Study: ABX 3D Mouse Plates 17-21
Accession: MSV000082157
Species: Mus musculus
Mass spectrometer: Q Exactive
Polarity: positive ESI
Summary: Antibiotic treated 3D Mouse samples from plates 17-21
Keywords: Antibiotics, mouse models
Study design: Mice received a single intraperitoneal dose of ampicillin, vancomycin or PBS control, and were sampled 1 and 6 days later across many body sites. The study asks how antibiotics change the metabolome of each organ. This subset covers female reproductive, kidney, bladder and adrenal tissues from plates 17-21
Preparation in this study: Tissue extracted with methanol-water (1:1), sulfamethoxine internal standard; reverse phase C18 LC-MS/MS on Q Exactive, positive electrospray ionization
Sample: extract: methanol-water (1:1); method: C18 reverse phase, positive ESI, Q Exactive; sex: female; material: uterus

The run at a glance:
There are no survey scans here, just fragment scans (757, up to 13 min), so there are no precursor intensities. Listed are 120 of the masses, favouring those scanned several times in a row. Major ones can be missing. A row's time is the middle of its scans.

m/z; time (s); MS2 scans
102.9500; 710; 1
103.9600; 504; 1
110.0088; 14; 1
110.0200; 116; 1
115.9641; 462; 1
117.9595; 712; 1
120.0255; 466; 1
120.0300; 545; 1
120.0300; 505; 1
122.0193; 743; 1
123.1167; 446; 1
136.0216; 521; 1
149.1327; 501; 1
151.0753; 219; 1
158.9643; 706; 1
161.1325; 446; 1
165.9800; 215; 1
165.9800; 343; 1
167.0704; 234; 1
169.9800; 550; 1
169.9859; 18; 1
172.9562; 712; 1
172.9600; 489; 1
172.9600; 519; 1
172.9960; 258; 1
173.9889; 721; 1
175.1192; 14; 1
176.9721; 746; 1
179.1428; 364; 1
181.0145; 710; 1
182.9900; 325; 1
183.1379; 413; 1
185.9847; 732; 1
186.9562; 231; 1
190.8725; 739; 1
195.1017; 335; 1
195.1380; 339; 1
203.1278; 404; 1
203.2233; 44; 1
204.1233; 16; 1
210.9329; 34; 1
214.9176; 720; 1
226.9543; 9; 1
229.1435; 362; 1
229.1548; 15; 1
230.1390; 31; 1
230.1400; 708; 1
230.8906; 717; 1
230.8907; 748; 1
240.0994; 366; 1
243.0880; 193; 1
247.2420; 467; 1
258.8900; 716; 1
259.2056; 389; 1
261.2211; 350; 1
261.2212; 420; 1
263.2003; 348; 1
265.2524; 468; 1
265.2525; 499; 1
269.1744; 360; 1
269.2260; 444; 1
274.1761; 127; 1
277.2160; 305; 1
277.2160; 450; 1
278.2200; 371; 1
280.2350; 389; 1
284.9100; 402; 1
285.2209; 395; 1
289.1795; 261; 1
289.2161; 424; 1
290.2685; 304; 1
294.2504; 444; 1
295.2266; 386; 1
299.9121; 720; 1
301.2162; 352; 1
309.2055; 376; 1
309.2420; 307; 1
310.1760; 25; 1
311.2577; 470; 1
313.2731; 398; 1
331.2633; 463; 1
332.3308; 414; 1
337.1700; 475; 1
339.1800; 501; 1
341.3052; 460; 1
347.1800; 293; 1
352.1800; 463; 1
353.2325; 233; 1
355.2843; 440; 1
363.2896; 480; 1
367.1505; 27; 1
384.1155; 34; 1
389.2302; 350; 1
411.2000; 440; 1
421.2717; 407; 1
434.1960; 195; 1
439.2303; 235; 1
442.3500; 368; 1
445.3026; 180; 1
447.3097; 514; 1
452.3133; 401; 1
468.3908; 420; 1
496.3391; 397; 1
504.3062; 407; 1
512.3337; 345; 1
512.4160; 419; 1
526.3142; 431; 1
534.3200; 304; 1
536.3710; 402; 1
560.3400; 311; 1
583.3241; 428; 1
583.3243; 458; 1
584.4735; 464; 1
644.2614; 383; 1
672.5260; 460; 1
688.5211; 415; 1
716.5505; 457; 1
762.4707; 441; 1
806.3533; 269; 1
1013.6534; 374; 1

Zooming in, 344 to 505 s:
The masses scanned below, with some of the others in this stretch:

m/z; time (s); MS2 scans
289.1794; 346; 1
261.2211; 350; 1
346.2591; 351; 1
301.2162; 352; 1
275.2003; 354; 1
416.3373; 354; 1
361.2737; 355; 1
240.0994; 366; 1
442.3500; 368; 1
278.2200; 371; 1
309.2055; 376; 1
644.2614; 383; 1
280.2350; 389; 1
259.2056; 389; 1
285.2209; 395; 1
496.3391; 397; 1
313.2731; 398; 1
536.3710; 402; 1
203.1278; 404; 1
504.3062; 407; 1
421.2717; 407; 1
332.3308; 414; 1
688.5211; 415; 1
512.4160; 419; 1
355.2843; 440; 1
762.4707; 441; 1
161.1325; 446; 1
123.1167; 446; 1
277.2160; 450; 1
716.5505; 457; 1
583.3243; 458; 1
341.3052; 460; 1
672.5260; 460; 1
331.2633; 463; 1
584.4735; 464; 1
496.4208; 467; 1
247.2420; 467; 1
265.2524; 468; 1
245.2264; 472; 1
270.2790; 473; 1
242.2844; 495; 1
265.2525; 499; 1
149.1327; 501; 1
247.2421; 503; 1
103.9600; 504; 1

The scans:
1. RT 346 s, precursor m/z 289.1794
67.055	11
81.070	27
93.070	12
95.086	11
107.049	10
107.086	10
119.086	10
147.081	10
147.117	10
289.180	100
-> Composition C18H25O3+; not identified further.
Peak formulas, by exact mass:
289.180 C18H25O3+ (precursor)
147.117 C11H15+
147.081 C10H11O+
119.086 C9H11+
107.086 C8H11+
107.049 C7H7O+
95.086 C7H11+
93.070 C7H9+
81.070 C6H9+
67.055 C5H7+

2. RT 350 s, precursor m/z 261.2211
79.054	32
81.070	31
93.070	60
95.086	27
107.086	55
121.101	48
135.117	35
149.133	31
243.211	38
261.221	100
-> Composition C18H29O+; not identified further.
Peak formulas, by exact mass:
261.221 C18H29O+ (precursor)
243.211 C18H27+ (H2O lost)
149.133 C11H17+
135.117 C10H15+
121.101 C9H13+
107.086 C8H11+
95.086 C7H11+
93.070 C7H9+
81.070 C6H9+
79.054 C6H7+

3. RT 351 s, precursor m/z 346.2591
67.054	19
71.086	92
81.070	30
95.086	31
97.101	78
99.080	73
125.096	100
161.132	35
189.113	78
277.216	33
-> Composition C18H36NO5+; not identified further.
Peak formulas, by exact mass:
189.113 C9H17O4+
161.132 C12H17+
125.096 C8H13O+
99.080 C6H11O+
97.101 C7H13+
95.086 C7H11+
81.070 C6H9+
71.086 C5H11+
67.054 C5H7+

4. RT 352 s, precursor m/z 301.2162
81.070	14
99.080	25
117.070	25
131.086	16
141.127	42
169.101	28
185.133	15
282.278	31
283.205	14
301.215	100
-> Composition C20H29O2+; not identified further.
Peak formulas, by exact mass:
301.215 C20H29O2+ (precursor)
283.205 C20H27O+ (H2O lost)
185.133 C14H17+
169.101 C13H13+
141.127 C9H17O+
131.086 C10H11+
117.070 C9H9+
99.080 C6H11O+
81.070 C6H9+

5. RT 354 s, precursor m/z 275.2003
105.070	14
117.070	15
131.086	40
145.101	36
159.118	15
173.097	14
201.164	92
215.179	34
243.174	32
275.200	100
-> Composition C18H27O2+; not identified further.
Peak formulas, by exact mass:
275.200 C18H27O2+ (precursor)
243.174 C17H23O+ (CH4O lost)
215.179 C16H23+ (C2H4O2 lost)
201.164 C15H21+ (C3H6O2 lost)
173.097 C12H13O+
145.101 C11H13+
131.086 C10H11+
117.070 C9H9+
105.070 C8H9+

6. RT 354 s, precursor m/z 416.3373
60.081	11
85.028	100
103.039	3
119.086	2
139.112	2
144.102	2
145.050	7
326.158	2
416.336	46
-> CAR 16:0;O, C23H45NO5, [M+H]+; acylcarnitine by its class-specific fragments.
Peak formulas, by exact mass:
416.336 C23H46NO5+ (precursor)
145.050 C6H9O4+
85.028 C4H5O2+
60.081 C3H10N+

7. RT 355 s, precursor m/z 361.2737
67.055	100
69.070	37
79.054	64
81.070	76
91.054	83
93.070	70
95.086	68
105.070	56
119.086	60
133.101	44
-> Composition C23H37O3+; not identified further.
Peak formulas, by exact mass:
133.101 C10H13+
119.086 C9H11+
105.070 C8H9+
95.086 C7H11+
93.070 C7H9+
91.054 C7H7+
81.070 C6H9+
79.054 C6H7+
69.070 C5H9+
67.055 C5H7+

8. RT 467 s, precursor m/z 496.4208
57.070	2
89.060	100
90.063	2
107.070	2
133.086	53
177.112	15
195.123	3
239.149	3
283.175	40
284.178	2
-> Likely formula C26H54O7 ([M+NH4]+, ion C26H58NO7+).
Peak formulas, by exact mass:
283.175 C12H27O7+

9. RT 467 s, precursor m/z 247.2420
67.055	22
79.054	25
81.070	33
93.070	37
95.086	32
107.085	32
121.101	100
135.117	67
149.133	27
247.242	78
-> Composition C18H31+; not identified further.
Peak formulas, by exact mass:
247.242 C18H31+ (precursor)
149.133 C11H17+ (C7H14 lost)
135.117 C10H15+
121.101 C9H13+
107.085 C8H11+
95.086 C7H11+
93.070 C7H9+
81.070 C6H9+
79.054 C6H7+
67.055 C5H7+

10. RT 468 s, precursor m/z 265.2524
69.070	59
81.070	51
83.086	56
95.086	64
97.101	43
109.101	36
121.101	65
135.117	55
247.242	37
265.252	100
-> Composition C18H33O+; not identified further. Likely class: Fatty Acyls.
Peak formulas, by exact mass:
265.252 C18H33O+ (precursor)
247.242 C18H31+ (H2O lost)
135.117 C10H15+
121.101 C9H13+
109.101 C8H13+
97.101 C7H13+
95.086 C7H11+
83.086 C6H11+
81.070 C6H9+
69.070 C5H9+

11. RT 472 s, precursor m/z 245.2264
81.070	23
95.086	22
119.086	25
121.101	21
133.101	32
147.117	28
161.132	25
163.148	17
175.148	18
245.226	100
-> Composition C18H29+; not identified further.
Peak formulas, by exact mass:
245.226 C18H29+ (precursor)
175.148 C13H19+ (C5H10 lost)
163.148 C12H19+ (C6H10 lost)
161.132 C12H17+ (C6H12 lost)
147.117 C11H15+ (C7H14 lost)
133.101 C10H13+
121.101 C9H13+
119.086 C9H11+
95.086 C7H11+
81.070 C6H9+

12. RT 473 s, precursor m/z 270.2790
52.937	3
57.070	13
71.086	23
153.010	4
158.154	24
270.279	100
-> Likely formula C17H35NO ([M+H]+, ion C17H36NO+).
Peak formulas, by exact mass:
270.279 C17H36NO+ (precursor)
158.154 C9H20NO+
71.086 C5H11+
57.070 C4H9+
Candidates for C17H35NO [M+H]+, with the chance of each:
N,N-bis(2-ethylhexyl)formamide, CCCCC(CC)CN(C=O)CC(CC)CCCC 0.28
N,N-dioctylformamide, CCCCCCCCN(C=O)CCCCCCCC 0.06
N-octylnonanamide, CCCCCCCCNC(=O)CCCCCCCC 0.04
something else 0.62

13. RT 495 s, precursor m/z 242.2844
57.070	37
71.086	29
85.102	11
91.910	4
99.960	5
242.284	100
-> Composition C16H36N+; not identified further. Likely class: Organonitrogen compounds.
Peak formulas, by exact mass:
242.284 C16H36N+ (precursor)
85.102 C6H13+
71.086 C5H11+
57.070 C4H9+

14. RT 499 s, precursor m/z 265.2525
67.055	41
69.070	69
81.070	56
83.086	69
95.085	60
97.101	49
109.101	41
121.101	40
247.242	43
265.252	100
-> Composition C18H33O+; not identified further.
Peak formulas, by exact mass:
265.252 C18H33O+ (precursor)
247.242 C18H31+ (H2O lost)
121.101 C9H13+
109.101 C8H13+
97.101 C7H13+
95.085 C7H11+
83.086 C6H11+
81.070 C6H9+
69.070 C5H9+
67.055 C5H7+

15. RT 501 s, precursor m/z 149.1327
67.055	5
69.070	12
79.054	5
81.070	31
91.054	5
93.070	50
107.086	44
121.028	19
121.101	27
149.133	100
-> Composition C11H17+; not identified further.
Peak formulas, by exact mass:
149.133 C11H17+ (precursor)
121.101 C9H13+ (C2H4 lost)
107.086 C8H11+ (C3H6 lost)
93.070 C7H9+ (C4H8 lost)
91.054 C7H7+ (C4H10 lost)
81.070 C6H9+ (C5H8 lost)
79.054 C6H7+ (C5H10 lost)
69.070 C5H9+ (C6H8 lost)
67.055 C5H7+ (C6H10 lost)

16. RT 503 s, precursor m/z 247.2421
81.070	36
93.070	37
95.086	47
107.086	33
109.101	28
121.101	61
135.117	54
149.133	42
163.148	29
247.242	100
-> Composition C18H31+; not identified further.
Peak formulas, by exact mass:
247.242 C18H31+ (precursor)
163.148 C12H19+ (C6H12 lost)
149.133 C11H17+ (C7H14 lost)
135.117 C10H15+
121.101 C9H13+
109.101 C8H13+
107.086 C8H11+
95.086 C7H11+
93.070 C7H9+
81.070 C6H9+

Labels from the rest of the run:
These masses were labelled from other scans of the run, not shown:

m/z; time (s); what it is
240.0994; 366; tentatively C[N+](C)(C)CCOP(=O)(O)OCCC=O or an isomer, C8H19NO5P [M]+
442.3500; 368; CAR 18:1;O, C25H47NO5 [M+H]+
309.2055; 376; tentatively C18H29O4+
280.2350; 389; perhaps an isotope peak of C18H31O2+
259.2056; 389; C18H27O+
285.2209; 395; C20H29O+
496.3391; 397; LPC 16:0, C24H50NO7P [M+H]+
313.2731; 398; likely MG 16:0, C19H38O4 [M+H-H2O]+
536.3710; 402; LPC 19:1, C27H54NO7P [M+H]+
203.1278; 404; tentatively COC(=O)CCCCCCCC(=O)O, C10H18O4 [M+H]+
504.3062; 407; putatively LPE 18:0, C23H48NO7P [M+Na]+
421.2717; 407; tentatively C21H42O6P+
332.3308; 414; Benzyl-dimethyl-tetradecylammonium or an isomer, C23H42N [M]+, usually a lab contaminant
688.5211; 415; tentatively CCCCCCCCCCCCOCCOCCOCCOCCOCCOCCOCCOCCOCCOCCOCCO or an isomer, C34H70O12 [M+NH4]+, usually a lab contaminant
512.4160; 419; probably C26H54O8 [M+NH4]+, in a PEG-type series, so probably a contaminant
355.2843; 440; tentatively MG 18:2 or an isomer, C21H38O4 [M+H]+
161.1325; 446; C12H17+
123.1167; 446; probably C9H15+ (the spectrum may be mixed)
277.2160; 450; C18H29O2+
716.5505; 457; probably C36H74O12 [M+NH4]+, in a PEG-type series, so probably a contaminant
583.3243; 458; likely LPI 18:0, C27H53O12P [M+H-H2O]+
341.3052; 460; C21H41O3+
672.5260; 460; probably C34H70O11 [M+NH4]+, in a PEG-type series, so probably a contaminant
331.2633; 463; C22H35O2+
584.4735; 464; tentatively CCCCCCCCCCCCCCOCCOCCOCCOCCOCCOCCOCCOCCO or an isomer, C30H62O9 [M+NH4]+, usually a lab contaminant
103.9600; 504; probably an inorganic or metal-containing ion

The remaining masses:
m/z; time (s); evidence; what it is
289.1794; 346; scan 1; C18H25O3+
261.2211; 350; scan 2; C18H29O+
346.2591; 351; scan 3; C18H36NO5+
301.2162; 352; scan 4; C20H29O2+
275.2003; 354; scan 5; C18H27O2+
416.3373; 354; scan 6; CAR 16:0;O, C23H45NO5 [M+H]+
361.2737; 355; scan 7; C23H37O3+
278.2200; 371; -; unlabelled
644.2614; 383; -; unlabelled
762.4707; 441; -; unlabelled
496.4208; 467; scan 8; probably C26H54O7 [M+NH4]+, in a PEG-type series, so probably a contaminant
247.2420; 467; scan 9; C18H31+
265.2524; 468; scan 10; C18H33O+
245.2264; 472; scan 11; C18H29+
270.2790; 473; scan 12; probably C17H35NO [M+H]+
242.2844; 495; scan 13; C16H36N+
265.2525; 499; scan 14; C18H33O+
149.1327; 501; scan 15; C11H17+
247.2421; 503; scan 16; C18H31+